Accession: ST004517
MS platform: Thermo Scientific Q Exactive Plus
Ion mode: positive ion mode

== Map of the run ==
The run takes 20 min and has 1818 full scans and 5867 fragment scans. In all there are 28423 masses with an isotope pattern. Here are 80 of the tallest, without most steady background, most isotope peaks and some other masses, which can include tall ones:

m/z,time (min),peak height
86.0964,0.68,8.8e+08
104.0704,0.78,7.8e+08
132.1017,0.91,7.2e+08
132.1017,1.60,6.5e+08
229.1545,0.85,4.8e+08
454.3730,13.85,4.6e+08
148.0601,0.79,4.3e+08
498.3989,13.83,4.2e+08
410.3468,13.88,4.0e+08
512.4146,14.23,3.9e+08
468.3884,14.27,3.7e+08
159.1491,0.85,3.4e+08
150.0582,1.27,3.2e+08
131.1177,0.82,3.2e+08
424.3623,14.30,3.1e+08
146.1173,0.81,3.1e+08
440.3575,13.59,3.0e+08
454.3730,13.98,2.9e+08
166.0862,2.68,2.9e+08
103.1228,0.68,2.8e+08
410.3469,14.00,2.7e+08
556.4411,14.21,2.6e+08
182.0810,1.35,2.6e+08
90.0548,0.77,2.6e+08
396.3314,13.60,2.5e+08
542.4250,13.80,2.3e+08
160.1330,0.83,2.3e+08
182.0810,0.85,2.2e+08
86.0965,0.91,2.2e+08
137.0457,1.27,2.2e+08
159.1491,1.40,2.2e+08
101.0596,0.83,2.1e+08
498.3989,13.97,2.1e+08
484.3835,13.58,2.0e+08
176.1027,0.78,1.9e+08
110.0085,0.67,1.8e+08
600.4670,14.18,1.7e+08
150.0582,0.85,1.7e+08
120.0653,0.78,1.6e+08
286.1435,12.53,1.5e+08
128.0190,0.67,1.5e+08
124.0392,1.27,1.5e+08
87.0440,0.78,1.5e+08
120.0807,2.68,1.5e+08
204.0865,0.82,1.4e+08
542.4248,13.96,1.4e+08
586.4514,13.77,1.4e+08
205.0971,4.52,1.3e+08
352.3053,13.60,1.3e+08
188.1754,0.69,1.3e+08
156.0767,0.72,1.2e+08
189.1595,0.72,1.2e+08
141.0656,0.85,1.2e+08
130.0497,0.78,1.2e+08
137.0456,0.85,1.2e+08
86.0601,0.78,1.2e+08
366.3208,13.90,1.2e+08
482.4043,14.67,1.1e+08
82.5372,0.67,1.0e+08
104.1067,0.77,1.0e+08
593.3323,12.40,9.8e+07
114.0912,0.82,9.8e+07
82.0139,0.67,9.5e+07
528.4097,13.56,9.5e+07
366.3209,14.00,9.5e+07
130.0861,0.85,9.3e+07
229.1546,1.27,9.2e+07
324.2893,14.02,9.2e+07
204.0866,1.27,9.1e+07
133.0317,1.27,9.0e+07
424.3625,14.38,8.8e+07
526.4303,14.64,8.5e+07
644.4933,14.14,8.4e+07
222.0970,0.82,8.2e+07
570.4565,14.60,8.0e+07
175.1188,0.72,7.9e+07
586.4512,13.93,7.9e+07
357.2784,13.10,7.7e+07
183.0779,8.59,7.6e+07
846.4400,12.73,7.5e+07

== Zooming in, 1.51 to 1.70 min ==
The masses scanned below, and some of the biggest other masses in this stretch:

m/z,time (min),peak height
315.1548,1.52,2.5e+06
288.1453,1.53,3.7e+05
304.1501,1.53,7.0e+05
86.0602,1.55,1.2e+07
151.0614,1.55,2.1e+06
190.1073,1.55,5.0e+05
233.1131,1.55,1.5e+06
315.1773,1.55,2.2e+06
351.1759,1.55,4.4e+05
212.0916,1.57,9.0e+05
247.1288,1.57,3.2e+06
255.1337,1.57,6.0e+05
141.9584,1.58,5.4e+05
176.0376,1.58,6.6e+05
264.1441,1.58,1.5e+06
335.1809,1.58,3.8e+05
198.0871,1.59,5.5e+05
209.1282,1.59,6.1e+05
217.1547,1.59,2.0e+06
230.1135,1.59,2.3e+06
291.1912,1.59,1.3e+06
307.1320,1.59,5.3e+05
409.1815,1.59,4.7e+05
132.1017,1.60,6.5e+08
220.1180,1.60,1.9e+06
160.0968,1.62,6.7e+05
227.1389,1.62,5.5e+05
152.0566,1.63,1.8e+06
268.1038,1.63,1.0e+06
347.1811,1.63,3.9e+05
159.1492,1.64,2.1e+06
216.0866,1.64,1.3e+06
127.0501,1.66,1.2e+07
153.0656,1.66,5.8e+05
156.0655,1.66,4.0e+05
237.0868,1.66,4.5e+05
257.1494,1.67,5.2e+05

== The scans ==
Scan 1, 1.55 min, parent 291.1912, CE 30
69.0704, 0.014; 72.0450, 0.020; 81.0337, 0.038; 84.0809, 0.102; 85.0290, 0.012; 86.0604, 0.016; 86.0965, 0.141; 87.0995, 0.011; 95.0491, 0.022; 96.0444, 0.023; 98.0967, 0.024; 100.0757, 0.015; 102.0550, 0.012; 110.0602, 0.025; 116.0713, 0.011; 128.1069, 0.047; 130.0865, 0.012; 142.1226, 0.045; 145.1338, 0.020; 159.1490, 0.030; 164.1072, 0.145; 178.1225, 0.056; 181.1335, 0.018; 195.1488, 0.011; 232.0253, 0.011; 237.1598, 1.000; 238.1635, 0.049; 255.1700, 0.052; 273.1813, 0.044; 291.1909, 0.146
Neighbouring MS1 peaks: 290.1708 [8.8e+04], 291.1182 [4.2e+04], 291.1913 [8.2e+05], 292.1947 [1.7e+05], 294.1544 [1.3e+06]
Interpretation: Tentative composition C13H27N2O5+.
Annotated peaks: m/z 291.1909 precursor | m/z 273.1813 C13H25N2O4+ (H2O lost) | m/z 255.1700 C13H23N2O3+ (2 H2O lost) | m/z 237.1598 C13H21N2O2+ (3 H2O lost) | m/z 178.1225 C11H16NO+ | m/z 164.1072 C10H14NO+ | m/z 142.1226 C8H16NO+ | m/z 128.1069 C7H14NO+ | m/z 86.0965 C5H12N+ | m/z 84.0809 C5H10N+
Chance of each structure for C13H26N2O5 [M+H]+: CCC(=O)NCCCCCNCC(=O)C(O)C(O)CO (in silico) 13% | not listed 87%

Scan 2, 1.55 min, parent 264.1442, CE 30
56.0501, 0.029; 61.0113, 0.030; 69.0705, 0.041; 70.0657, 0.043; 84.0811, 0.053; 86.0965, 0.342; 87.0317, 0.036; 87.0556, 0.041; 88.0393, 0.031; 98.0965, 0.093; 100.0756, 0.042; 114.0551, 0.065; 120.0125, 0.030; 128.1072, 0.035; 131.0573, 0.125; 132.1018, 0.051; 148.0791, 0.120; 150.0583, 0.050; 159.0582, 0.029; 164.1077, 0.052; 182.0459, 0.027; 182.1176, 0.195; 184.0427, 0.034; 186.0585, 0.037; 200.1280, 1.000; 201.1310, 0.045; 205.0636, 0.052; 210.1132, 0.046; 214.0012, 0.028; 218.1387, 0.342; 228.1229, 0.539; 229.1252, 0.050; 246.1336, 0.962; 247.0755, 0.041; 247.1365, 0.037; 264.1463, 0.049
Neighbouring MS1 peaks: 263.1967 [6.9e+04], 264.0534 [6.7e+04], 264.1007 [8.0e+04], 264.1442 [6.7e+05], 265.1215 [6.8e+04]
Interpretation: Ion C11H22NO6+, likely [M+H]+ of C11H21NO6; structure open.
Annotated peaks: m/z 264.1463 precursor | m/z 246.1336 C11H20NO5+ (H2O lost) | m/z 228.1229 C11H18NO4+ (2 H2O lost) | m/z 218.1387 C10H20NO4+ (CH2O2 lost) | m/z 210.1132 C11H16NO3+ (3 H2O lost) | m/z 200.1280 C10H18NO3+ (CH2O2 + H2O lost) | m/z 182.1176 C10H16NO2+ | m/z 164.1077 C10H14NO+ | m/z 132.1018 C6H14NO2+ | m/z 114.0551 C5H8NO2+ | m/z 100.0756 C5H10NO+ | m/z 98.0965 C6H12N+ | m/z 86.0965 C5H12N+ | m/z 84.0811 C5H10N+ | m/z 70.0657 C4H8N+ | m/z 69.0705 C5H9+
Chance of each structure for C11H21NO6 [M+H]+: CC(C)CC(NCC(=O)C(O)C(O)CO)C(=O)O 19% | CC(C)CC(NCC1(O)OCC(O)C1O)C(=O)O (in silico) 6% | not listed 75%

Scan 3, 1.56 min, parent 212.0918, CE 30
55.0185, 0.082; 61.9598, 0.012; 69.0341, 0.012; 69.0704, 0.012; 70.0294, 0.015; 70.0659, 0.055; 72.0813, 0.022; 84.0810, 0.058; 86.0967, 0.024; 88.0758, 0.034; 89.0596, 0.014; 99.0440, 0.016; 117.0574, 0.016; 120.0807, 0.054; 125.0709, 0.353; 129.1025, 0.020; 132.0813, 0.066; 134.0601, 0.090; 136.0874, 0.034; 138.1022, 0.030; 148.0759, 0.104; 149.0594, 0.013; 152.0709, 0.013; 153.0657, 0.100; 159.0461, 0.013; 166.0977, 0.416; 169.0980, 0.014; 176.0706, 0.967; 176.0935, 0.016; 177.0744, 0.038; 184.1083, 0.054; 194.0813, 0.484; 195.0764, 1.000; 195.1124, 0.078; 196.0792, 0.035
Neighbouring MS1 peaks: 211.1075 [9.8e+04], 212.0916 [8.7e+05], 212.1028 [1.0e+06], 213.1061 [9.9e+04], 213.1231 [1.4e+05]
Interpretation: Ion formula C10H14NO4+; adduct and structure open. The spectrum may be mixed.

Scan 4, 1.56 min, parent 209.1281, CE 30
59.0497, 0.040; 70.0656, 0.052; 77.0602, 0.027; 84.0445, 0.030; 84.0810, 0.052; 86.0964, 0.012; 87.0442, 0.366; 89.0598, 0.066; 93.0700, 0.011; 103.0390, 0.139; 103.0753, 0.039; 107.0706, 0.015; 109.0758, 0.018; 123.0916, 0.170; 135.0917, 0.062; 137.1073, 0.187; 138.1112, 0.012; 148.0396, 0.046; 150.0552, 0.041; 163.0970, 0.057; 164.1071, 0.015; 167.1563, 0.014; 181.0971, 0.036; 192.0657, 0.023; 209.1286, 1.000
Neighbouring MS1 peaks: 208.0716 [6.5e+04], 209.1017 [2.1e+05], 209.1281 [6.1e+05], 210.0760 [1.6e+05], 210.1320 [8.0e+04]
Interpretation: Tentative composition C11H17N2O2+.
Annotated peaks: m/z 209.1286 precursor | m/z 181.0971 C9H13N2O2+ (C2H4 lost) | m/z 150.0552 C8H8NO2+ (C3H9N lost) | m/z 137.1073 C8H13N2+ (C3H4O2 lost) | m/z 135.0917 C8H11N2+ (C3H6O2 lost) | m/z 123.0916 C7H11N2+ (C4H6O2 lost) | m/z 109.0758 C6H9N2+ | m/z 103.0753 C5H11O2+ | m/z 87.0442 C4H7O2+ | m/z 84.0810 C5H10N+ | m/z 84.0445 C4H6NO+ | m/z 77.0602 C3H9O2+ | m/z 70.0656 C4H8N+ | m/z 59.0497 C3H7O+

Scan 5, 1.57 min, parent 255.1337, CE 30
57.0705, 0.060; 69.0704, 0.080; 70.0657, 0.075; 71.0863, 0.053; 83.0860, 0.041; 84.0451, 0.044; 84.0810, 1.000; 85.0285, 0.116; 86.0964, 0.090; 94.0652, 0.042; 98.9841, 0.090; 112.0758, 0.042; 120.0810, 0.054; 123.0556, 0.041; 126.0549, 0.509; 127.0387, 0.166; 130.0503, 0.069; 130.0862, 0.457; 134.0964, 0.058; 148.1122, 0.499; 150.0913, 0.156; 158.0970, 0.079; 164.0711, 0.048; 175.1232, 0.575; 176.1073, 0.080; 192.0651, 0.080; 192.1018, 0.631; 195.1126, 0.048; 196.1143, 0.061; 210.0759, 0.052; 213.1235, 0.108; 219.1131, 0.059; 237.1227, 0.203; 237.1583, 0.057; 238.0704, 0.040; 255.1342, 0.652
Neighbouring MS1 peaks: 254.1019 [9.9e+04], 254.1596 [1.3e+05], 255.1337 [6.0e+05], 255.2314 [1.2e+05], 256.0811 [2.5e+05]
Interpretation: Ion C12H19N2O4+, likely [M+H]+ of C12H18N2O4; structure open. Likely class: Carboxylic acids and derivatives.
Annotated peaks: m/z 255.1342 precursor | m/z 237.1227 C12H17N2O3+ (H2O lost) | m/z 219.1131 C12H15N2O2+ (2 H2O lost) | m/z 213.1235 C10H17N2O3+ (C2H2O lost) | m/z 210.0759 C10H12NO4+ (C2H7N lost) | m/z 195.1126 C10H15N2O2+ (C2H4O2 lost) | m/z 192.1018 C11H14NO2+ (CH5NO2 lost) | m/z 192.0651 C10H10NO3+ | m/z 176.1073 C11H14NO+ (CH5NO3 lost) | m/z 175.1232 C11H15N2+ (CH4O4 lost) | m/z 164.0711 C9H10NO2+ (C3H9NO2 lost) | m/z 158.0970 C11H12N+ | m/z 150.0913 C9H12NO+ | m/z 148.1122 C10H14N+ | m/z 134.0964 C9H12N+ | m/z 130.0862 C6H12NO2+ | m/z 130.0503 C5H8NO3+ | m/z 127.0387 C6H7O3+ | m/z 126.0549 C6H8NO2+ | m/z 123.0556 C6H7N2O+ | m/z 120.0810 C8H10N+ | m/z 112.0758 C6H10NO+ | m/z 94.0652 C6H8N+ | m/z 86.0964 C5H12N+ | m/z 85.0285 C4H5O2+ | m/z 84.0810 C5H10N+ | m/z 84.0451 C4H6NO+ | m/z 83.0860 C6H11+ | m/z 71.0863 C5H11+ | m/z 70.0657 C4H8N+ | m/z 69.0704 C5H9+ | m/z 57.0705 C4H9+
Chance of each structure for C12H18N2O4 [M+H]+: Pyridosine, Cc1cc(=O)c(O)cn1CCCCC(N)C(=O)O 9% | Furosine, NC(CCCCNCC(=O)c1ccco1)C(=O)O 8% | CCC=CC=CC(=O)NC(CCC(N)=O)C(=O)O (in silico) 5% | not listed 78%

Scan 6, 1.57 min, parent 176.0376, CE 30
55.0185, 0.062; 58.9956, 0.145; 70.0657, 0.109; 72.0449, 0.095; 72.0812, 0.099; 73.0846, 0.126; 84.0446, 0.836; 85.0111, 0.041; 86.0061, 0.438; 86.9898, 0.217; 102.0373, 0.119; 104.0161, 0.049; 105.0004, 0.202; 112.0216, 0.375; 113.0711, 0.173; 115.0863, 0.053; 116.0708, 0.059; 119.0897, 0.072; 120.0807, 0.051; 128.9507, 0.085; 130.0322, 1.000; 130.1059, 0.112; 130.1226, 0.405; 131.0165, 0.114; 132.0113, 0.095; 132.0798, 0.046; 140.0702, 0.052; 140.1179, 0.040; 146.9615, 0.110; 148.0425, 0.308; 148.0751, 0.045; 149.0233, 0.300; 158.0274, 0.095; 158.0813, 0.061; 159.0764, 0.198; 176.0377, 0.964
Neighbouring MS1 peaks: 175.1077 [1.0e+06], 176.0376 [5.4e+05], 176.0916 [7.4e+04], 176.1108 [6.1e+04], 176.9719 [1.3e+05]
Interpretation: Ion formula C6H10NO3S+; adduct and structure open. Likely class: Carboxylic acids and derivatives.
Annotated peaks: m/z 176.0377 precursor | m/z 158.0274 C6H8NO2S+ (H2O lost) | m/z 148.0425 C5H10NO2S+ (CO lost) | m/z 132.0113 C4H6NO2S+ (C2H4O lost) | m/z 131.0165 C5H7O2S+ (CH3NO lost) | m/z 130.0322 C5H8NOS+ (CH2O2 lost) | m/z 116.0708 C5H10NO2+ (COS lost) | m/z 112.0216 C5H6NS+ (CH2O2 + H2O lost) | m/z 105.0004 C3H5O2S+ (C3H5NO lost) | m/z 104.0161 C3H6NOS+ (C3H4O2 lost) | m/z 102.0373 C4H8NS+ (C2H2O3 lost) | m/z 86.9898 C3H3OS+ (C3H7NO2 lost) | m/z 86.0061 C3H4NS+ (C3H6O3 lost) | m/z 85.0111 C4H5S+ (C2H5NO3 lost) | m/z 84.0446 C4H6NO+ (C2H4O2S lost) | m/z 72.0812 C4H10N+ | m/z 72.0449 C3H6NO+ | m/z 70.0657 C4H8N+ | m/z 58.9956 C2H3S+ | m/z 55.0185 C3H3O+
Chance of each structure: 2-acetyl-1,3-thiazolidine-4-carboxylic acid, CC(=O)C1NC(C(=O)O)CS1 as [M+H]+ 13% | Lactoylcysteine, CC(O)C(=O)NC(CS)C(=O)O as [M+H-H2O]+ 3% | not listed 84%

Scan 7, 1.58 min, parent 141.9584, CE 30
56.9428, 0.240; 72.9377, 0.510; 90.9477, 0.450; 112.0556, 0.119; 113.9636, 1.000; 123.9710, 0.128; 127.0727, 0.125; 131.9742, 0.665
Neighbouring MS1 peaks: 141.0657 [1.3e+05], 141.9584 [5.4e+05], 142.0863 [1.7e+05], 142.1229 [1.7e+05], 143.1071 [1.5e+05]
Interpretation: Reads as inorganic or metal-containing ion.

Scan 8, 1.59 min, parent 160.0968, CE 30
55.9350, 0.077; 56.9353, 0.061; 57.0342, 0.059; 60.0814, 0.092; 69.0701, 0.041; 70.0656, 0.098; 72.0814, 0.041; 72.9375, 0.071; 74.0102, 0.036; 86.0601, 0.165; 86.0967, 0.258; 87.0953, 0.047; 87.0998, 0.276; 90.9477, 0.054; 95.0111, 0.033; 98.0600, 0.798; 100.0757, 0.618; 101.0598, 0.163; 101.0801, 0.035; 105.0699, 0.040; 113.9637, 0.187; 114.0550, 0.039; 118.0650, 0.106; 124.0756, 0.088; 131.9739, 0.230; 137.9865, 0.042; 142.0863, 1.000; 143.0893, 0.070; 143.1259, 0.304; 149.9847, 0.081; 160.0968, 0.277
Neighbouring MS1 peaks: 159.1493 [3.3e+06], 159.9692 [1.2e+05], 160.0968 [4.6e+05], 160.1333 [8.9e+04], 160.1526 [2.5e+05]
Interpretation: Ion C7H14NO3+, likely [M+H]+ of C7H13NO3; structure open.
Annotated peaks: m/z 160.0968 precursor | m/z 142.0863 C7H12NO2+ (H2O lost) | m/z 124.0756 C7H10NO+ (2 H2O lost) | m/z 101.0598 C5H9O2+ (C2H5NO lost) | m/z 100.0757 C5H10NO+ (C2H4O2 lost) | m/z 98.0600 C5H8NO+ (C2H6O2 lost) | m/z 86.0967 C5H12N+ (C2H2O3 lost) | m/z 86.0601 C4H8NO+ (C3H6O2 lost) | m/z 72.0814 C4H10N+ (C3H4O3 lost) | m/z 70.0656 C4H8N+ (C3H6O3 lost) | m/z 69.0701 C5H9+ (C2H5NO3 lost) | m/z 60.0814 C3H10N+ | m/z 57.0342 C3H5O+
Chance of each structure for C7H13NO3 [M+H]+: 1-(2,3-dihydroxypropyl)pyrrolidin-2-one, O=C1CCCN1CC(O)CO (in silico) 17% | not listed 83%

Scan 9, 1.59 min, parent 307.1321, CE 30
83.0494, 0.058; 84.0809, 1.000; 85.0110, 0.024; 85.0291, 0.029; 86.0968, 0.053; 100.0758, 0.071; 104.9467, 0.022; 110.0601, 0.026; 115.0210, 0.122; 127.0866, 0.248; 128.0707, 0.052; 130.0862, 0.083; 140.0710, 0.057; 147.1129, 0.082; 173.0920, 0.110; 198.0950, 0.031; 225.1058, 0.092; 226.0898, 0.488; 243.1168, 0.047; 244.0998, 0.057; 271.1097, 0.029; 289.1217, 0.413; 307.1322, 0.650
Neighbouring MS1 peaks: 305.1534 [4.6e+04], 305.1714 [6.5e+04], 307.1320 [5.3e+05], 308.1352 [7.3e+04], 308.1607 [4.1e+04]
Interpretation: Ion C12H23N2O5S+, likely [M+H]+ of C12H22N2O5S; structure open. Likely class: Carboxylic acids and derivatives.
Annotated peaks: m/z 307.1322 precursor | m/z 289.1217 C12H21N2O4S+ (H2O lost) | m/z 244.0998 C11H18NO3S+ (CH5NO2 lost) | m/z 243.1168 C11H19N2O2S+ (CH2O2 + H2O lost) | m/z 226.0898 C11H16NO2S+ | m/z 225.1058 C11H17N2OS+ | m/z 173.0920 C7H13N2O3+ | m/z 147.1129 C6H15N2O2+ | m/z 140.0710 C7H10NO2+ | m/z 130.0862 C6H12NO2+ | m/z 128.0707 C6H10NO2+ | m/z 127.0866 C6H11N2O+ | m/z 115.0210 C5H7OS+ | m/z 100.0758 C5H10NO+ | m/z 86.0968 C5H12N+ | m/z 84.0809 C5H10N+ | m/z 83.0494 C5H7O+

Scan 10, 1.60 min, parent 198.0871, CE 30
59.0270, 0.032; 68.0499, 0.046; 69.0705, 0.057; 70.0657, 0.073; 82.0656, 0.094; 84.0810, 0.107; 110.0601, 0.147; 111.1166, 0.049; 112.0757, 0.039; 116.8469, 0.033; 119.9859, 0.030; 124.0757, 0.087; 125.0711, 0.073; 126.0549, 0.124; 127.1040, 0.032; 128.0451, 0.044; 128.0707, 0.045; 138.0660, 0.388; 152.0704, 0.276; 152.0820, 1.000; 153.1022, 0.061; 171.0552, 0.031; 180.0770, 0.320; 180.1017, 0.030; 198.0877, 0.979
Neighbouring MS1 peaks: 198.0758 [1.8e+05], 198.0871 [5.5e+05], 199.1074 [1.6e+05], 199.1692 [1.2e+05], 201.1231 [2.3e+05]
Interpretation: Ion C8H12N3O3+, likely [M+H]+ of C8H11N3O3; structure open. Likely class: Diazines.
Annotated peaks: m/z 198.0877 precursor | m/z 180.0770 C8H10N3O2+ (H2O lost) | m/z 152.0820 C7H10N3O+ (CH2O2 lost) | m/z 138.0660 C6H8N3O+ (C2H4O2 lost) | m/z 128.0707 C6H10NO2+ (C2H2N2O lost) | m/z 128.0451 C4H6N3O2+ (C4H6O lost) | m/z 126.0549 C6H8NO2+ (C2H4N2O lost) | m/z 125.0711 C6H9N2O+ (C2H3NO2 lost) | m/z 124.0757 C7H10NO+ (CH2N2O2 lost) | m/z 110.0601 C6H8NO+ (C2H4N2O2 lost) | m/z 84.0810 C5H10N+ | m/z 82.0656 C5H8N+ | m/z 70.0657 C4H8N+ | m/z 69.0705 C5H9+ | m/z 68.0499 C4H6N+
Chance of each structure for C8H11N3O3 [M+H]+: 3-(2-amino-4-methyl-6-oxo-1H-pyrimidin-5-yl)propanoic acid, Cc1nc(N)[nH]c(=O)c1CCC(=O)O 48% | 3-(3-methoxy-5-methyl-1,2,4-triazin-6-yl)propanoic acid, COc1nnc(CCC(=O)O)c(C)n1 3% | not listed 49%

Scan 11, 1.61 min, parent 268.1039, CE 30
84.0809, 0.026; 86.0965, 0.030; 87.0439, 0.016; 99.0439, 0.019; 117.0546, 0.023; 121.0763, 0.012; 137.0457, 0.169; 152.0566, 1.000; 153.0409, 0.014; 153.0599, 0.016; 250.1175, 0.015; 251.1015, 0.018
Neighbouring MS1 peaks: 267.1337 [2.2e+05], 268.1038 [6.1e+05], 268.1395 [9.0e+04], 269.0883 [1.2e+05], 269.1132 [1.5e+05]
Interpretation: Ion C10H14N5O4+, likely [M+H]+ of C10H13N5O4; structure open. Likely class: Purine nucleosides.
Annotated peaks: m/z 152.0566 C5H6N5O+ | m/z 137.0457 C5H5N4O+
Chance of each structure for C10H13N5O4 [M+H]+: 2'-Deoxyguanosine, N=c1nc(O)c2ncn(C3CC(O)C(CO)O3)c2[nH]1 14% | not listed 86%

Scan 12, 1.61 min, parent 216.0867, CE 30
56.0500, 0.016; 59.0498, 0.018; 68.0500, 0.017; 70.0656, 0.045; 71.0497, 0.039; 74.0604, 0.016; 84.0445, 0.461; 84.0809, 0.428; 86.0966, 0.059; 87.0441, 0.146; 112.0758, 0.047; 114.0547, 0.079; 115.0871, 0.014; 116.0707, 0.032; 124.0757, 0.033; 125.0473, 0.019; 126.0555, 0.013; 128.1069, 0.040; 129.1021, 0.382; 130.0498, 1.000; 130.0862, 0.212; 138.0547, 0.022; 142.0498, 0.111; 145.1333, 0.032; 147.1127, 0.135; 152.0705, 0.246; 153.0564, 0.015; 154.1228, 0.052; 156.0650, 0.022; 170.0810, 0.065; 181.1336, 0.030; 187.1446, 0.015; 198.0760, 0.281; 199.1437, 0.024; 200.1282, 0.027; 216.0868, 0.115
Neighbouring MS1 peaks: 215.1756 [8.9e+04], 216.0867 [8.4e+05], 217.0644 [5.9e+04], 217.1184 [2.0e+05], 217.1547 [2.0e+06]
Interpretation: Ion C9H14NO5+, likely [M+H]+ of C9H13NO5; structure open.
Annotated peaks: m/z 216.0868 precursor | m/z 198.0760 C9H12NO4+ (H2O lost) | m/z 170.0810 C8H12NO3+ (CH2O2 lost) | m/z 152.0705 C8H10NO2+ (CH2O2 + H2O lost) | m/z 142.0498 C6H8NO3+ (C3H6O2 lost) | m/z 130.0862 C6H12NO2+ (C3H2O3 lost) | m/z 130.0498 C5H8NO3+ (C4H6O2 lost) | m/z 114.0547 C5H8NO2+ | m/z 112.0758 C6H10NO+ | m/z 87.0441 C4H7O2+ | m/z 86.0966 C5H12N+ | m/z 84.0809 C5H10N+ | m/z 84.0445 C4H6NO+ | m/z 70.0656 C4H8N+

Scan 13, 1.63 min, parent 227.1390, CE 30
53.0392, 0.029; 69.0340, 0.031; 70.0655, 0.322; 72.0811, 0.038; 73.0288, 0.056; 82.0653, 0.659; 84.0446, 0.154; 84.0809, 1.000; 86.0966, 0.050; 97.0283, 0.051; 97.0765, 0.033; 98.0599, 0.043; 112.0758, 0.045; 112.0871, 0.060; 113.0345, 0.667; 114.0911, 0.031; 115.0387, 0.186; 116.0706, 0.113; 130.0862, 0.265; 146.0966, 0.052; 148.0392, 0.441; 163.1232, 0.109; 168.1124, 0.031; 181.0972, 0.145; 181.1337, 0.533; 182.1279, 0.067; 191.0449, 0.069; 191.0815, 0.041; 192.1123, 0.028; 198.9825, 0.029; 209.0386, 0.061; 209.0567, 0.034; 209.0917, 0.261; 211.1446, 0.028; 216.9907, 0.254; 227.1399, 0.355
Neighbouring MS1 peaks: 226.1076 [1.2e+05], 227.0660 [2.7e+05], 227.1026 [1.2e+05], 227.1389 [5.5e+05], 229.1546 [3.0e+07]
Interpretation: Tentative composition C11H19N2O3+. Likely class: Carboxylic acids and derivatives.
Annotated peaks: m/z 227.1399 precursor | m/z 181.1337 C10H17N2O+ (CH2O2 lost) | m/z 181.0972 C9H13N2O2+ (C2H6O lost) | m/z 163.1232 C10H15N2+ (CH2O2 + H2O lost) | m/z 146.0966 C10H12N+ | m/z 130.0862 C6H12NO2+ (C5H7NO lost) | m/z 116.0706 C5H10NO2+ | m/z 113.0345 C4H5N2O2+ | m/z 112.0758 C6H10NO+ | m/z 98.0599 C5H8NO+ | m/z 97.0283 C5H5O2+ | m/z 86.0966 C5H12N+ | m/z 84.0809 C5H10N+ | m/z 84.0446 C4H6NO+ | m/z 82.0653 C5H8N+ | m/z 73.0288 C3H5O2+ | m/z 70.0655 C4H8N+

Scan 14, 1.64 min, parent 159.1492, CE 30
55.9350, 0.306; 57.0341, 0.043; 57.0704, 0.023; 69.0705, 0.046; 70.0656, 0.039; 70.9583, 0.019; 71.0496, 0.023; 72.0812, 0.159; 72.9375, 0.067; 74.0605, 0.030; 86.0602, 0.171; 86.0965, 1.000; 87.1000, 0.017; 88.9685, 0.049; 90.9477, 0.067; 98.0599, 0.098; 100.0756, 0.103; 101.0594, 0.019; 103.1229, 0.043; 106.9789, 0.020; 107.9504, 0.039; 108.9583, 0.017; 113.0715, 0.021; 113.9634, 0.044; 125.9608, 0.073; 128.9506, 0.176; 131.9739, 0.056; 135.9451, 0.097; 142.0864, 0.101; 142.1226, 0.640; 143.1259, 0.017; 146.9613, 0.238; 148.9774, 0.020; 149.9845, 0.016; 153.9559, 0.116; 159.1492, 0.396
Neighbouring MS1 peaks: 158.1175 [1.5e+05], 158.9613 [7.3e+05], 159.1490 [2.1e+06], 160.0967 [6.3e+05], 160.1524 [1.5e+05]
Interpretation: [M+H]+ of C8H18N2O, probably C3:0 Cadaverine, CCC(=O)NCCCCCN.
Annotated peaks: m/z 159.1492 precursor | m/z 142.1226 C8H16NO+ (NH3 lost) | m/z 103.1229 C5H15N2+ (*NCCCCCN) | m/z 100.0756 C5H10NO+ (*CCNC(=O)CC) | m/z 86.0965 C5H12N+ (*CCCCCN) | m/z 86.0602 C4H8NO+ (*CNC(=O)CC) | m/z 72.0812 C4H10N+ (*CCCCN) | m/z 69.0705 C5H9+ (C3H10N2O lost) | m/z 57.0341 C3H5O+
Chance of each structure for C8H18N2O [M+H]+: C3:0 Cadaverine, CCC(=O)NCCCCCN 82% | not listed 18%

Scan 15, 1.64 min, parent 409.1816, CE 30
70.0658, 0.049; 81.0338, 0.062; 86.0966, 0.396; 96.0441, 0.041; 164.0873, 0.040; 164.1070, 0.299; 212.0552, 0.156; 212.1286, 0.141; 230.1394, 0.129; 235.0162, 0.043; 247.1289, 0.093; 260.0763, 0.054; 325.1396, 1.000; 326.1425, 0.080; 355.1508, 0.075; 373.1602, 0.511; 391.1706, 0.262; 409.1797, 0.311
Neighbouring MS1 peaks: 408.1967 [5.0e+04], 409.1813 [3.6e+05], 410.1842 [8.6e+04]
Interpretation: Ion C16H29N2O10+, likely [M+H]+ of C16H28N2O10; structure open.
Annotated peaks: m/z 409.1797 precursor | m/z 391.1706 C16H27N2O9+ (H2O lost) | m/z 373.1602 C16H25N2O8+ (2 H2O lost) | m/z 355.1508 C16H23N2O7+ (3 H2O lost) | m/z 325.1396 C15H21N2O6+ | m/z 260.0763 C10H14NO7+ | m/z 247.1289 C10H19N2O5+ | m/z 230.1394 C11H20NO4+ | m/z 212.1286 C11H18NO3+ | m/z 212.0552 C9H10NO5+ | m/z 164.1070 C10H14NO+ | m/z 96.0441 C5H6NO+ | m/z 86.0966 C5H12N+ | m/z 81.0338 C5H5O+ | m/z 70.0658 C4H8N+
Chance of each structure for C16H28N2O10 [M+H]+: N-(1-deoxyfructos-1-yl)-isoleucyl-aspartate, CCC(C)C(NCC1(O)OCC(O)C(O)C1O)C(=O)NC(CC(=O)O)C(=O)O 24% | CC(C)CC(NCC(=O)C(O)C(O)C(O)CO)C(=O)NC(CC(=O)O)C(=O)O (in silico) 4% | not listed 72%

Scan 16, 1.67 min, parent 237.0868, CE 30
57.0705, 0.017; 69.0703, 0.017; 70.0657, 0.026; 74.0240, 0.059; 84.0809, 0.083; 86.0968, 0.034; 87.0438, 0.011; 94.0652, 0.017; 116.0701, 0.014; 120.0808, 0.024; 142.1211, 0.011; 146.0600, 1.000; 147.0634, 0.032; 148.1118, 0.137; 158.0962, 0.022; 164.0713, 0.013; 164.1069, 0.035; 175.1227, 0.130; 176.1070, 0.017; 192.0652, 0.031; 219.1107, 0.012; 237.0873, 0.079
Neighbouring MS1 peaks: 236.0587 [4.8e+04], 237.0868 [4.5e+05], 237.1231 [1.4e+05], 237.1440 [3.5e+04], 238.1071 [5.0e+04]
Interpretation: Ion formula C11H13N2O4+; adduct and structure open.
Annotated peaks: m/z 237.0873 precursor | m/z 146.0600 C9H8NO+ (C2H5NO3 lost) | m/z 84.0809 C5H10N+ | m/z 74.0240 C2H4NO2+

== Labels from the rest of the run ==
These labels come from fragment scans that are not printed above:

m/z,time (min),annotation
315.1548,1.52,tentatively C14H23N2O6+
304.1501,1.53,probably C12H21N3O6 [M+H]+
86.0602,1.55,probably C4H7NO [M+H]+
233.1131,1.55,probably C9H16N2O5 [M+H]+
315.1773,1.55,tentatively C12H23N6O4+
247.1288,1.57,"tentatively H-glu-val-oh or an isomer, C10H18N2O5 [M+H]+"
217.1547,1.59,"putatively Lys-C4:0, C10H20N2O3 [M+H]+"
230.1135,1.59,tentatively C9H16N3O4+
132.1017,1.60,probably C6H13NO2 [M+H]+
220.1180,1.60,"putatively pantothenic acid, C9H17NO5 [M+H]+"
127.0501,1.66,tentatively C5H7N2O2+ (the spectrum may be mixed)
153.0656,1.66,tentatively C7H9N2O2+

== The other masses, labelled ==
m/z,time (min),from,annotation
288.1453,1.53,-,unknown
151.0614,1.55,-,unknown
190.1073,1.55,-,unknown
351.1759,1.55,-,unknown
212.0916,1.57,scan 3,probably C10H14NO4+ (the spectrum may be mixed)
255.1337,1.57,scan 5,probably C12H18N2O4 [M+H]+
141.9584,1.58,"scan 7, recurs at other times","probably an inorganic or metal-containing ion (perhaps background, or a peak's tail)"
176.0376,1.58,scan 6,C6H10NO3S+
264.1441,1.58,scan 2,probably C11H21NO6 [M+H]+
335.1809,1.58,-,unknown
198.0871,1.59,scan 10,probably C8H11N3O3 [M+H]+
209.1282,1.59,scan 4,tentatively C11H17N2O2+
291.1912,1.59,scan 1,tentatively C13H27N2O5+
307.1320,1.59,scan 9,probably C12H22N2O5S [M+H]+
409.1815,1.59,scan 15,probably C16H28N2O10 [M+H]+
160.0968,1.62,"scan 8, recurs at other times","probably C7H13NO3 [M+H]+ (perhaps background, or a peak's tail)"
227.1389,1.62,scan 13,tentatively C11H19N2O3+
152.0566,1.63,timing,probably an in-source fragment of the molecule that gives 268.1038 (C10H13N5O4)
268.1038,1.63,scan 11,probably C10H13N5O4 [M+H]+
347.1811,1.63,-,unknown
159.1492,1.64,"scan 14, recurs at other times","likely C3:0 Cadaverine, C8H18N2O [M+H]+ (perhaps background, or a peak's tail)"
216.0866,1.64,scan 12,probably C9H13NO5 [M+H]+
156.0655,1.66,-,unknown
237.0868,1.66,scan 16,C11H13N2O4+
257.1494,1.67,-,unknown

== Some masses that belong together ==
- At 1.63 min, 2 masses probably come from one molecule, C10H13N5O4: 268.1038 [M+H]+ and 152.0566 fragment.